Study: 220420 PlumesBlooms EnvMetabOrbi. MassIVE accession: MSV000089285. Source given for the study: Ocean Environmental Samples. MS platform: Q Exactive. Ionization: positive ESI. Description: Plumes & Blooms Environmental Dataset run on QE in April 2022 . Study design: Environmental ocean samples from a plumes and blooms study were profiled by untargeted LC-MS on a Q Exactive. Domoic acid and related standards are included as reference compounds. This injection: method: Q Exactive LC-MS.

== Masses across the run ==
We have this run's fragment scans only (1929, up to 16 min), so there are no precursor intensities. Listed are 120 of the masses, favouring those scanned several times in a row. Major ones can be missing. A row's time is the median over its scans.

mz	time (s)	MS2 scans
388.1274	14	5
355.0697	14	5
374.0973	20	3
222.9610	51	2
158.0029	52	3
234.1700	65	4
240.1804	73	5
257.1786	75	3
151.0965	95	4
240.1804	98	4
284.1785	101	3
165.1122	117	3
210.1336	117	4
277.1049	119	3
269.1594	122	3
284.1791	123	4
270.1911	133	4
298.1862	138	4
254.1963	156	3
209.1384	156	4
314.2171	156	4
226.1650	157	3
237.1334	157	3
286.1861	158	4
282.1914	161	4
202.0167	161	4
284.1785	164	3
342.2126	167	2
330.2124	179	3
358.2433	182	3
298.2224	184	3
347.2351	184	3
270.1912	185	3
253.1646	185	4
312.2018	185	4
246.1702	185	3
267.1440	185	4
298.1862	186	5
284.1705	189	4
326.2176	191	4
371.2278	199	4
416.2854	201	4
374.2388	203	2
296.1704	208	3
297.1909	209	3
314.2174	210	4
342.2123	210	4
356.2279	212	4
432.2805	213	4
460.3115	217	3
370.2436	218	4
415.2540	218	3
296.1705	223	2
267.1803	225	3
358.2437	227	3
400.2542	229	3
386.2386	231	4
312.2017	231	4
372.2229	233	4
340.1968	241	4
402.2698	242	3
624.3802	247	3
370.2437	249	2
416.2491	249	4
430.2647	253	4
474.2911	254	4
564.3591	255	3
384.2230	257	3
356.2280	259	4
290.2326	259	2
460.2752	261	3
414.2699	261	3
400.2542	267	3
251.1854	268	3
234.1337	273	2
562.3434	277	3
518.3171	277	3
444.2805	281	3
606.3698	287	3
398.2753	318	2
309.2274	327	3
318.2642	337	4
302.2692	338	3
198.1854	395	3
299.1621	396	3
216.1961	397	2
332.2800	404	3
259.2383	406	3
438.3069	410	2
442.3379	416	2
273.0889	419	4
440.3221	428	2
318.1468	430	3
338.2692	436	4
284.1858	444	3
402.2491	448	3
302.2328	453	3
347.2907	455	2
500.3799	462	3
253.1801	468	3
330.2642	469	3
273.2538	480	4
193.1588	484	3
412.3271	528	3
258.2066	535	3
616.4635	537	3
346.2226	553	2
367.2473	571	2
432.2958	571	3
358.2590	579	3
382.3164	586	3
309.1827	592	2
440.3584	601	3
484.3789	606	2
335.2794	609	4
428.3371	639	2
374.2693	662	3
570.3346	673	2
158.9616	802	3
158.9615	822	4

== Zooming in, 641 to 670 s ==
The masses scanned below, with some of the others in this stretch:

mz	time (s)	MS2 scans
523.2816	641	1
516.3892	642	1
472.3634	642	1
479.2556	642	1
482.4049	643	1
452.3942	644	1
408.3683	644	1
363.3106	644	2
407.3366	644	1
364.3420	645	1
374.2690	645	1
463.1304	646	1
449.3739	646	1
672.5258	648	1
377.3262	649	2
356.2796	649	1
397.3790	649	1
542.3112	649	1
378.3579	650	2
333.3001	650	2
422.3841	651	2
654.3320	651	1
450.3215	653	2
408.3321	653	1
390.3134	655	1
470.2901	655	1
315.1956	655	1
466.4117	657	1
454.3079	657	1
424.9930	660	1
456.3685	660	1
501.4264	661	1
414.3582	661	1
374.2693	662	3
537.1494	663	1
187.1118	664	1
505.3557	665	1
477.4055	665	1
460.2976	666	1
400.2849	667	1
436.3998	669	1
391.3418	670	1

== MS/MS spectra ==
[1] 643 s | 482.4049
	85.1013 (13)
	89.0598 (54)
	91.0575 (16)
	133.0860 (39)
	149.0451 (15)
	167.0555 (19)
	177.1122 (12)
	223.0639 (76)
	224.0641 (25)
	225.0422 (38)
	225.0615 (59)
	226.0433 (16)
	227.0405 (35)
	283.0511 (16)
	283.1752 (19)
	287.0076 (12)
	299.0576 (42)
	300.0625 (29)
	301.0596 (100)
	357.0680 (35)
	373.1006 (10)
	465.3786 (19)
Likely formula C25H52O7 ([M+NH4]+, ion C25H56NO7+).

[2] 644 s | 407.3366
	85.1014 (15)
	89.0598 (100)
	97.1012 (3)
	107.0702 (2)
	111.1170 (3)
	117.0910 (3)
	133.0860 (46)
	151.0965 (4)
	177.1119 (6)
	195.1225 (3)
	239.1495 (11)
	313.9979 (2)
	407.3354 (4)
C22H46O6, [M+H]+: Laureth-5 or an isomer (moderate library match). CCCCCCCCCCCCOCCOCCOCCOCCOCCO Chain, branch and double-bond positions are not determined.
Peak formulas, by exact mass:
  85.1014: C6H13+
  97.1012: C7H13+
  111.1170: C8H15+
  117.0910: C6H13O2+
  151.0965: C6H15O4+
  195.1225: C8H19O5+
  239.1495: C10H23O6+
  407.3354: C22H47O6+ (precursor)

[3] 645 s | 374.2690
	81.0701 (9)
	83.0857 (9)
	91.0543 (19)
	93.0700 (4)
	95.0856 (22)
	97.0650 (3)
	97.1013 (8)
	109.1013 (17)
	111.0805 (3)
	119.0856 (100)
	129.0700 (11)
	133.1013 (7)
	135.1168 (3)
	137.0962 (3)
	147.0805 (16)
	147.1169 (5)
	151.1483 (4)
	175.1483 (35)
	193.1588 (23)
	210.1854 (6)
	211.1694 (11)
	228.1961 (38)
Composition C23H36NO3+; not identified further. Confidence 0.99.
Peak formulas, by exact mass:
  81.0701: C6H9+
  83.0857: C6H11+
  91.0543: C7H7+
  95.0856: C7H11+
  97.1013: C7H13+
  109.1013: C8H13+
  119.0856: C9H11+
  129.0700: C10H9+
  147.0805: C10H11O+
  147.1169: C11H15+
  151.1483: C11H19+
  175.1483: C13H19+
  193.1588: C13H21O+
  210.1854: C13H24NO+
  211.1694: C13H23O2+
  228.1961: C13H26NO2+

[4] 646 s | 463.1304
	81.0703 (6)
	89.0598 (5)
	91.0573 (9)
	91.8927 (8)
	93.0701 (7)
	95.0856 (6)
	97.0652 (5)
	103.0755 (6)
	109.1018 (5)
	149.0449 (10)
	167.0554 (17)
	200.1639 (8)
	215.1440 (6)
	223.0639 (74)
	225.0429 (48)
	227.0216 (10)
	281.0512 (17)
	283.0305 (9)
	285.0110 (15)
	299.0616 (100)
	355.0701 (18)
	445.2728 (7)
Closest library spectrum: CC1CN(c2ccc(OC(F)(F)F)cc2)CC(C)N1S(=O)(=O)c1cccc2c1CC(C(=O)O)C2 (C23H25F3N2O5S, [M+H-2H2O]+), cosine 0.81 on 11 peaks; too weak to name it. No confident formula. Fragments with one fitting formula: 149.0449 C5H9O5+, 103.0755 C5H11O2+, 95.0856 C7H11+, 93.0701 C7H9+, 89.0598 C4H9O2+, 81.0703 C6H9+.

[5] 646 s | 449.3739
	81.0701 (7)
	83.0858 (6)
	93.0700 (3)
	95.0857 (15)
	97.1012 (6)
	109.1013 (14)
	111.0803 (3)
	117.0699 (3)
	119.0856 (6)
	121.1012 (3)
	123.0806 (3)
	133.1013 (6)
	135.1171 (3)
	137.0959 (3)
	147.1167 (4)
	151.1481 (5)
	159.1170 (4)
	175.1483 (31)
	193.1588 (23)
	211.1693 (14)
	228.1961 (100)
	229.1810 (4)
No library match. Ranked ion formulas (unconfirmed): C27H49N2O3+, score 0.81. The first would be C27H48N2O3 as [M+H]+. Under C27H49N2O3+: peaks explained: 228.1961 C13H26NO2+, 211.1693 C13H23O2+, 193.1588 C13H21O+, 175.1483 C13H19+, 151.1481 C11H19+, 119.0856 C9H11+, 109.1013 C8H13+, 97.1012 C7H13+, 95.0857 C7H11+, 83.0858 C6H11+, 81.0701 C6H9+.

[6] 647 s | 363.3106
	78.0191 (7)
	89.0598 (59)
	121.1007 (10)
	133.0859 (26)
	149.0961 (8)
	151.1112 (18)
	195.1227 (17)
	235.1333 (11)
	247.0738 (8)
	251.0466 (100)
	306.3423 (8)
Composition C20H43O5+; not identified further. Confidence 0.99.
Peak formulas, by exact mass:
  121.1007: C9H13+
  149.0961: C10H13O+
  151.1112: C10H15O+
  195.1227: C8H19O5+

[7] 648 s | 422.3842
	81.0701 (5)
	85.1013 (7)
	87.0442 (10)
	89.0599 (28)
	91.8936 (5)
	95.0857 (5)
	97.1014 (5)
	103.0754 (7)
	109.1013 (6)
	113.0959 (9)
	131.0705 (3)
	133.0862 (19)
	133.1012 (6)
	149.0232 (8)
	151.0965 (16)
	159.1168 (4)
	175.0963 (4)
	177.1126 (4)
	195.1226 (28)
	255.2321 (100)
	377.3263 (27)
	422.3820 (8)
Likely formula C23H48O5 ([M+NH4]+, ion C23H52NO5+). Confidence 0.81.
Chance of each structure for C23H48O5 [M+NH4]+:
  2-[2-[2-(2-pentadecoxyethoxy)ethoxy]ethoxy]ethanol, CCCCCCCCCCCCCCCOCCOCCOCCOCCO: 52%
  CC(C)CCCC(C)CCCC(C)CCOCCOCCOCCOCCO: 5%
  none of these: 43%
Peak formulas, by exact mass:
  81.0701: C6H9+
  85.1013: C6H13+
  87.0442: C4H7O2+
  95.0857: C7H11+
  97.1014: C7H13+
  103.0754: C5H11O2+
  109.1013: C8H13+
  113.0959: C7H13O+
  151.0965: C6H15O4+
  159.1168: C12H15+
  195.1226: C8H19O5+
  377.3263: C21H45O5+
  422.3820: C23H52NO5+ (precursor)

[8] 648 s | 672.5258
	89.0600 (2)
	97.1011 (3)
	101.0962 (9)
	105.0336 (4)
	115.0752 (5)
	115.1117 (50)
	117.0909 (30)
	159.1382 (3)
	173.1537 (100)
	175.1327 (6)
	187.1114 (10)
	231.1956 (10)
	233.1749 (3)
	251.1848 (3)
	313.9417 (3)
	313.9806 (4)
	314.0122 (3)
Likely formula C34H70O11 ([M+NH4]+, ion C34H74NO11+). Confidence 0.94.
Chance of each structure for C34H70O11 [M+NH4]+:
  CCCCOC(C)COC(C)COC(C)COC(C)COC(C)COC(C)COC(C)COC(C)COC(C)COC(C)CO: 15%
  CCCCOCC(C)OCC(C)OCC(C)OCC(C)OCC(C)OCC(C)OCC(C)OCC(C)OCC(C)OCC(C)O (in silico): 12%
  none of these: 73%
Peak formulas, by exact mass:
  101.0962: C6H13O+
  105.0336: C7H5O+
  115.0752: C6H11O2+
  115.1117: C7H15O+
  117.0909: C6H13O2+
  173.1537: C10H21O2+
  175.1327: C9H19O3+
  187.1114: C13H15O+
  231.1956: C13H27O3+

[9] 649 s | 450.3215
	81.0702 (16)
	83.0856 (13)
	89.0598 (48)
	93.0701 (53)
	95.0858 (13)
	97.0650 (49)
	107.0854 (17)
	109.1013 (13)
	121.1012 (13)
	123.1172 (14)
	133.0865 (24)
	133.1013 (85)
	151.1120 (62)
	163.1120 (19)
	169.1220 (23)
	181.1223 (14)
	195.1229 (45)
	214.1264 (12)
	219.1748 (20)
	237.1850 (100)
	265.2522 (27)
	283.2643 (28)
Composition C26H44NO5+; not identified further. Confidence 0.96.
Peak formulas, by exact mass:
  81.0702: C6H9+
  83.0856: C6H11+
  93.0701: C7H9+
  95.0858: C7H11+
  97.0650: C6H9O+
  107.0854: C8H11+
  109.1013: C8H13+
  121.1012: C9H13+
  123.1172: C9H15+
  151.1120: C10H15O+
  163.1120: C11H15O+
  169.1220: C10H17O2+
  181.1223: C11H17O2+
  195.1229: C8H19O5+
  219.1748: C15H23O+
  237.1850: C15H25O2+
  265.2522: C18H33O+
  283.2643: C18H35O2+

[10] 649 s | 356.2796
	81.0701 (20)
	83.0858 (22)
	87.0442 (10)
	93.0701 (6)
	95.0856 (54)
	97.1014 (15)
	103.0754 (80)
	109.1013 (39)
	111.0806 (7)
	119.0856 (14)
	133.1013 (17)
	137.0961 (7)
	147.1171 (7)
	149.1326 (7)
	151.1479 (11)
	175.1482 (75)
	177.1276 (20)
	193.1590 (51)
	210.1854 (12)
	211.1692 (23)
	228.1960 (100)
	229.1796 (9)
Tentative composition C20H38NO4+. Confidence 0.69.
Peak formulas, by exact mass:
  81.0701: C6H9+
  83.0858: C6H11+
  87.0442: C4H7O2+
  93.0701: C7H9+
  95.0856: C7H11+
  97.1014: C7H13+
  103.0754: C5H11O2+
  109.1013: C8H13+
  111.0806: C7H11O+
  119.0856: C9H11+
  137.0961: C9H13O+
  147.1171: C11H15+
  149.1326: C11H17+
  151.1479: C11H19+
  175.1482: C13H19+
  177.1276: C12H17O+
  193.1590: C13H21O+
  210.1854: C13H24NO+
  211.1692: C13H23O2+
  228.1960: C13H26NO2+
  229.1796: C13H25O3+

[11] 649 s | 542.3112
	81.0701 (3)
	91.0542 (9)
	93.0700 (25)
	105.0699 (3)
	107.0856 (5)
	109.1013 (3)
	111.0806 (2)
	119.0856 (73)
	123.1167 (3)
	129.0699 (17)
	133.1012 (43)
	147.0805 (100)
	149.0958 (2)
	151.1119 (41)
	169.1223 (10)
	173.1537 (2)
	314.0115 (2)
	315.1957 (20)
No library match. Ranked ion formulas (unconfirmed): C31H44NO7+, score 0.79. Under C31H44NO7+: peaks explained: 315.1957 C20H27O3+, 169.1223 C10H17O2+, 151.1119 C10H15O+, 147.0805 C10H11O+, 129.0699 C10H9+, 119.0856 C9H11+, 107.0856 C8H11+, 93.0700 C7H9+, 91.0542 C7H7+.

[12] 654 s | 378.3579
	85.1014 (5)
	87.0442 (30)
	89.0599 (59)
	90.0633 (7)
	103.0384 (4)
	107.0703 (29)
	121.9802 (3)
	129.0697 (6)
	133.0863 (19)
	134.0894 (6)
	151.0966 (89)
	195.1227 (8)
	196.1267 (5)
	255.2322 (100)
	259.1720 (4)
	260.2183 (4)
Composition C21H48NO4+; not identified further. Confidence 0.92. Likely class: Organooxygen compounds.
Peak formulas, by exact mass:
  85.1014: C6H13+
  87.0442: C4H7O2+
  107.0703: C4H11O3+
  151.0966: C6H15O4+

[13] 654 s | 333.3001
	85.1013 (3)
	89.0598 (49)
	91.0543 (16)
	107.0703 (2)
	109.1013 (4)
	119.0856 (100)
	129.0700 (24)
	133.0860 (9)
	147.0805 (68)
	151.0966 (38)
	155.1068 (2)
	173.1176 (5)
Likely formula C19H40O4 ([M+H]+, ion C19H41O4+). This scan alone may not settle the call. Confidence 0.92.
Chance of each structure for C19H40O4 [M+H]+:
  1-[1-(1-decoxypropan-2-yloxy)propan-2-yloxy]propan-2-ol, CCCCCCCCCCOCC(C)OCC(C)OCC(C)O: 23%
  2-[2-(2-tridecoxyethoxy)ethoxy]ethanol, CCCCCCCCCCCCCOCCOCCOCCO: 10%
  CC(CO)OCC(C)OCC(C)OC(C)(C)C(C)CC(C)(C)C: 3%
  none of these: 64%
Peak formulas, by exact mass:
  91.0543: C7H7+
  119.0856: C9H11+
  151.0966: C6H15O4+
  173.1176: C9H17O3+

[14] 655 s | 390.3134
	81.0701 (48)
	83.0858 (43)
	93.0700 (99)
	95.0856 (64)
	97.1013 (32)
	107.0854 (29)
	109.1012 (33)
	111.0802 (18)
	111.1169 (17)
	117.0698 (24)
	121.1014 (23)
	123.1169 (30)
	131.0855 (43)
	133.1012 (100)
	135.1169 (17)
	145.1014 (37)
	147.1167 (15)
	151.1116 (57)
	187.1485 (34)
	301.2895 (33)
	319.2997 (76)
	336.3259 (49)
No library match. No confident formula. Fragments with one fitting formula: 151.1116 C10H15O+, 147.1167 C11H15+, 145.1014 C11H13+, 135.1169 C10H15+, 131.0855 C10H11+, 123.1169 C9H15+, 121.1014 C9H13+, 117.0698 C9H9+, 111.1169 C8H15+, 111.0802 C7H11O+, 109.1012 C8H13+, 107.0854 C8H11+, 97.1013 C7H13+, 95.0856 C7H11+, 93.0700 C7H9+, 83.0858 C6H11+, 81.0701 C6H9+.

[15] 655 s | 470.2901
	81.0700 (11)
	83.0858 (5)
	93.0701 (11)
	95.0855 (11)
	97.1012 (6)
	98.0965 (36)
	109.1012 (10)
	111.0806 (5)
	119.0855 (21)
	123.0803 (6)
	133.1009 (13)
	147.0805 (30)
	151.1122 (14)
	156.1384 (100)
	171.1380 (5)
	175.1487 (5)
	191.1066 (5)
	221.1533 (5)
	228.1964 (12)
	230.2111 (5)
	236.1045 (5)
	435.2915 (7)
Tentative composition C28H40NO5+. Confidence 0.54.
Peak formulas, by exact mass:
  81.0700: C6H9+
  83.0858: C6H11+
  93.0701: C7H9+
  95.0855: C7H11+
  97.1012: C7H13+
  98.0965: C6H12N+
  109.1012: C8H13+
  111.0806: C7H11O+
  119.0855: C9H11+
  123.0803: C8H11O+
  147.0805: C10H11O+
  151.1122: C10H15O+
  156.1384: C9H18NO+
  171.1380: C10H19O2+
  175.1487: C13H19+
  191.1066: C12H15O2+
  221.1533: C14H21O2+
  228.1964: C13H26NO2+
  230.2111: C13H28NO2+

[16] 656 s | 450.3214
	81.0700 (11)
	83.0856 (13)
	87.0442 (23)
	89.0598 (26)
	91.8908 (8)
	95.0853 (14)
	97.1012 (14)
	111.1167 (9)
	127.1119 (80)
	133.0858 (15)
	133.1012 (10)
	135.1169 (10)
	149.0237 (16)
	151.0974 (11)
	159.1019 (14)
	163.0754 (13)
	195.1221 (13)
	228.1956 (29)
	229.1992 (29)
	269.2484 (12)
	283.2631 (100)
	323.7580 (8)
Tentative composition C26H44NO5+. Confidence 0.81.
Peak formulas, by exact mass:
  81.0700: C6H9+
  83.0856: C6H11+
  87.0442: C4H7O2+
  95.0853: C7H11+
  97.1012: C7H13+
  111.1167: C8H15+
  127.1119: C8H15O+
  135.1169: C10H15+
  149.0237: C8H5O3+
  151.0974: C6H15O4+
  159.1019: C8H15O3+
  163.0754: C10H11O2+
  195.1221: C8H19O5+
  228.1956: C13H26NO2+
  269.2484: C17H33O2+
  283.2631: C18H35O2+

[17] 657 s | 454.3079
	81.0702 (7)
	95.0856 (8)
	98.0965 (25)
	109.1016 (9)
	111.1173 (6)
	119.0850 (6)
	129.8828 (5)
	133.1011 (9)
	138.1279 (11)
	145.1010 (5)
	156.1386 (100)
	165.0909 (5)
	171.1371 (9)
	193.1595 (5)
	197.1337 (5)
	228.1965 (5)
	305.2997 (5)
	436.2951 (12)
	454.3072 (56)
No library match. Ranked ion formulas (unconfirmed): C27H40N3O3+, score 0.10. Fragments with one fitting formula: 156.1386 C9H18NO+, 138.1279 C9H16N+, 111.1173 C8H15+, 109.1016 C8H13+, 98.0965 C6H12N+, 95.0856 C7H11+, 81.0702 C6H9+.

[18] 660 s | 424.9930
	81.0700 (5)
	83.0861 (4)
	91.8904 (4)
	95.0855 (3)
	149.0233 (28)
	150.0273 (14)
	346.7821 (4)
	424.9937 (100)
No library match. No confident formula. Fragments with one fitting formula: 95.0855 C7H11+, 83.0861 C6H11+, 81.0700 C6H9+.

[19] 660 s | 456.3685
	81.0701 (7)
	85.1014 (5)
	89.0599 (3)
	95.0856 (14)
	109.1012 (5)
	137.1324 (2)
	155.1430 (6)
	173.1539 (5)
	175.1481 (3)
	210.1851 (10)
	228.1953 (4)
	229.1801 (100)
Tentative composition C26H50NO5+.
Peak formulas, by exact mass:
  81.0701: C6H9+
  85.1014: C6H13+
  95.0856: C7H11+
  109.1012: C8H13+
  155.1430: C10H19O+
  173.1539: C10H21O2+
  210.1851: C13H24NO+
  229.1801: C13H25O3+

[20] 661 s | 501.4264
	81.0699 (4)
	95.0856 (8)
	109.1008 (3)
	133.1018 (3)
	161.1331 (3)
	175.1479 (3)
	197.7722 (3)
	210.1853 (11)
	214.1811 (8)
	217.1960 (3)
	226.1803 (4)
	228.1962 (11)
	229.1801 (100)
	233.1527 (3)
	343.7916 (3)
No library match. Ranked ion formulas (unconfirmed): C28H57N2O5+, score 0.67. Under C28H57N2O5+: assigned product ions: 229.1801 C13H25O3+, 228.1962 C13H26NO2+, 214.1811 C12H24NO2+, 210.1853 C13H24NO+, 95.0856 C7H11+, 81.0699 C6H9+.

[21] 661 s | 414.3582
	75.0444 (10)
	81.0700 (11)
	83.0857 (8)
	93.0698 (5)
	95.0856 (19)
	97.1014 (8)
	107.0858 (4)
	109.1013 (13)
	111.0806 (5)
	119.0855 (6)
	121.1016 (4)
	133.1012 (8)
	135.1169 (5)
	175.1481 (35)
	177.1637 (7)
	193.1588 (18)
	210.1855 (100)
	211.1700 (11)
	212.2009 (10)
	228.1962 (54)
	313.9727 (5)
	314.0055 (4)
Tentative composition C24H48NO4+. Confidence 0.85.
Peak formulas, by exact mass:
  75.0444: C3H7O2+
  81.0700: C6H9+
  83.0857: C6H11+
  93.0698: C7H9+
  95.0856: C7H11+
  97.1014: C7H13+
  109.1013: C8H13+
  111.0806: C7H11O+
  119.0855: C9H11+
  135.1169: C10H15+
  175.1481: C13H19+
  177.1637: C13H21+
  193.1588: C13H21O+
  210.1855: C13H24NO+
  211.1700: C13H23O2+
  212.2009: C13H26NO+
  228.1962: C13H26NO2+

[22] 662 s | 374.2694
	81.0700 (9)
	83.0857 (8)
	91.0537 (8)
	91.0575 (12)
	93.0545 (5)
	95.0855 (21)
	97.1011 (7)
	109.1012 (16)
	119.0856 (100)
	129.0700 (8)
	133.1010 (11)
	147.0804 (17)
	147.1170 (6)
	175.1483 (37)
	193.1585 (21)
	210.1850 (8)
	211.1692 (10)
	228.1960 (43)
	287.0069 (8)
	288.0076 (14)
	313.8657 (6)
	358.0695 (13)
Likely formula C23H35NO3 ([M+H]+, ion C23H36NO3+). Confidence 0.84.
Peak formulas, by exact mass:
  81.0700: C6H9+
  83.0857: C6H11+
  91.0537: C7H7+
  93.0545: C3H9O3+
  95.0855: C7H11+
  97.1011: C7H13+
  109.1012: C8H13+
  119.0856: C9H11+
  129.0700: C10H9+
  147.0804: C10H11O+
  147.1170: C11H15+
  175.1483: C13H19+
  193.1585: C13H21O+
  210.1850: C13H24NO+
  211.1692: C13H23O2+
  228.1960: C13H26NO2+

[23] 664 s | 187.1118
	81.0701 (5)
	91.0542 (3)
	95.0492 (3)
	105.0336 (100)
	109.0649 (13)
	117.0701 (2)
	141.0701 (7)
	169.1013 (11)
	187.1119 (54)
Composition C13H15O+; not identified further. Confidence 1.00.
Peak formulas, by exact mass:
  81.0701: C6H9+
  105.0336: C7H5O+
  109.0649: C7H9O+
  141.0701: C11H9+
  169.1013: C13H13+
  187.1119: C13H15O+ (precursor)

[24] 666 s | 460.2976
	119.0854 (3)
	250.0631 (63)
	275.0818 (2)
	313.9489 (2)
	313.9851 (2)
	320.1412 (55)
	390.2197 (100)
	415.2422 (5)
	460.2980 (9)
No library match. Ranked ion formulas (unconfirmed): C27H43NO3P+, score 0.22.

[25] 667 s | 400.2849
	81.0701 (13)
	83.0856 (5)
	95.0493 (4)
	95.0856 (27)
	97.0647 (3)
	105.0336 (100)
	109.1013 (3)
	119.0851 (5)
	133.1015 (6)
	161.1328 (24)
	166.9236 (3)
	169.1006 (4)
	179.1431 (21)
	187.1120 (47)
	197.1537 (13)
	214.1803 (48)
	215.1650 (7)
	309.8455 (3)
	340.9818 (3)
Composition C25H38NO3+; not identified further. Confidence 0.90.
Peak formulas, by exact mass:
  81.0701: C6H9+
  83.0856: C6H11+
  95.0856: C7H11+
  105.0336: C7H5O+
  119.0851: C9H11+
  161.1328: C12H17+
  179.1431: C12H19O+
  187.1120: C13H15O+
  197.1537: C12H21O2+
  214.1803: C12H24NO2+
  215.1650: C12H23O3+

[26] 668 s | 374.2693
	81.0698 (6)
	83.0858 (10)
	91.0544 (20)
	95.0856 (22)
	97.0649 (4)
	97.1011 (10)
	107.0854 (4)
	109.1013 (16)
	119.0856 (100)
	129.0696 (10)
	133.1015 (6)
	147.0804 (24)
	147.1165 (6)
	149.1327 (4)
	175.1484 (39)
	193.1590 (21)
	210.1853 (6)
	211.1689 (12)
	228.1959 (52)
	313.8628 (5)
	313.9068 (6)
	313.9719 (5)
Likely formula C23H35NO3 ([M+H]+, ion C23H36NO3+). Confidence 0.86.
Peak formulas, by exact mass:
  81.0698: C6H9+
  83.0858: C6H11+
  91.0544: C7H7+
  95.0856: C7H11+
  97.0649: C6H9O+
  97.1011: C7H13+
  107.0854: C8H11+
  109.1013: C8H13+
  119.0856: C9H11+
  129.0696: C10H9+
  147.0804: C10H11O+
  147.1165: C11H15+
  149.1327: C11H17+
  175.1484: C13H19+
  193.1590: C13H21O+
  210.1853: C13H24NO+
  211.1689: C13H23O2+
  228.1959: C13H26NO2+

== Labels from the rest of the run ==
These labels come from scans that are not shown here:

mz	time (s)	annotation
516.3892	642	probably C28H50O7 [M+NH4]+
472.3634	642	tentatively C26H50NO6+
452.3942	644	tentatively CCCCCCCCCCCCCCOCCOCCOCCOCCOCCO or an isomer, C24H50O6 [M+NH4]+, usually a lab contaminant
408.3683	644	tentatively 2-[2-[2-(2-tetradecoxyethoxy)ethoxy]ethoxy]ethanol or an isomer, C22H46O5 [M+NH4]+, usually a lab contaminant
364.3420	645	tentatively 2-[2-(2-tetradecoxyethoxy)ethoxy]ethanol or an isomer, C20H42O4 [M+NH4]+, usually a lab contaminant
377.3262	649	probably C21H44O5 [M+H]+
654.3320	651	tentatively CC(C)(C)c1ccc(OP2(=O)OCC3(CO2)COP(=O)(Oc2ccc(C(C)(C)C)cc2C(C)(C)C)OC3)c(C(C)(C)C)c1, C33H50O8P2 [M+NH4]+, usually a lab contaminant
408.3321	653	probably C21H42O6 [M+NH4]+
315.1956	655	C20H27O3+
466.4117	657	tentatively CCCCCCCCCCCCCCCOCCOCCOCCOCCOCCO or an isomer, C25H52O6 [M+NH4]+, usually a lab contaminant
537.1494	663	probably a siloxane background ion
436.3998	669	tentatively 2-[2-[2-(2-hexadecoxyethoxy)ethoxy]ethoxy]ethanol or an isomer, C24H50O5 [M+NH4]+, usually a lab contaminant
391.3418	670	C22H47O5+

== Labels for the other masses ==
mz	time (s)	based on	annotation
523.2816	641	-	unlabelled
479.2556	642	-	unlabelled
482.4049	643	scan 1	probably C25H52O7 [M+NH4]+
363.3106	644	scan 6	C20H43O5+
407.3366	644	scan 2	tentatively Laureth-5 or an isomer, C22H46O6 [M+H]+, usually a lab contaminant
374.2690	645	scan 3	C23H36NO3+
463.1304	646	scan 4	unlabelled
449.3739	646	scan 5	unlabelled
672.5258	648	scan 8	probably C34H70O11 [M+NH4]+
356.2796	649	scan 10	tentatively C20H38NO4+
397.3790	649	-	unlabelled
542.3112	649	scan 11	unlabelled
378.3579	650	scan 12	C21H48NO4+
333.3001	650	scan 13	probably C19H40O4 [M+H]+
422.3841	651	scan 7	probably C23H48O5 [M+NH4]+
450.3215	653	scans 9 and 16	C26H44NO5+
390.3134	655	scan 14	unlabelled
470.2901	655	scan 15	tentatively C28H40NO5+
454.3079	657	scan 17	unlabelled
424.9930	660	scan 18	unlabelled
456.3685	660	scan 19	tentatively C26H50NO5+
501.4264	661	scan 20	unlabelled
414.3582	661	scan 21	tentatively C24H48NO4+
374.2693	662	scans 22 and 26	probably C23H35NO3 [M+H]+
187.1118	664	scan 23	C13H15O+
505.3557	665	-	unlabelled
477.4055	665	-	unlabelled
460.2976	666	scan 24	unlabelled
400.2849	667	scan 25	C25H38NO3+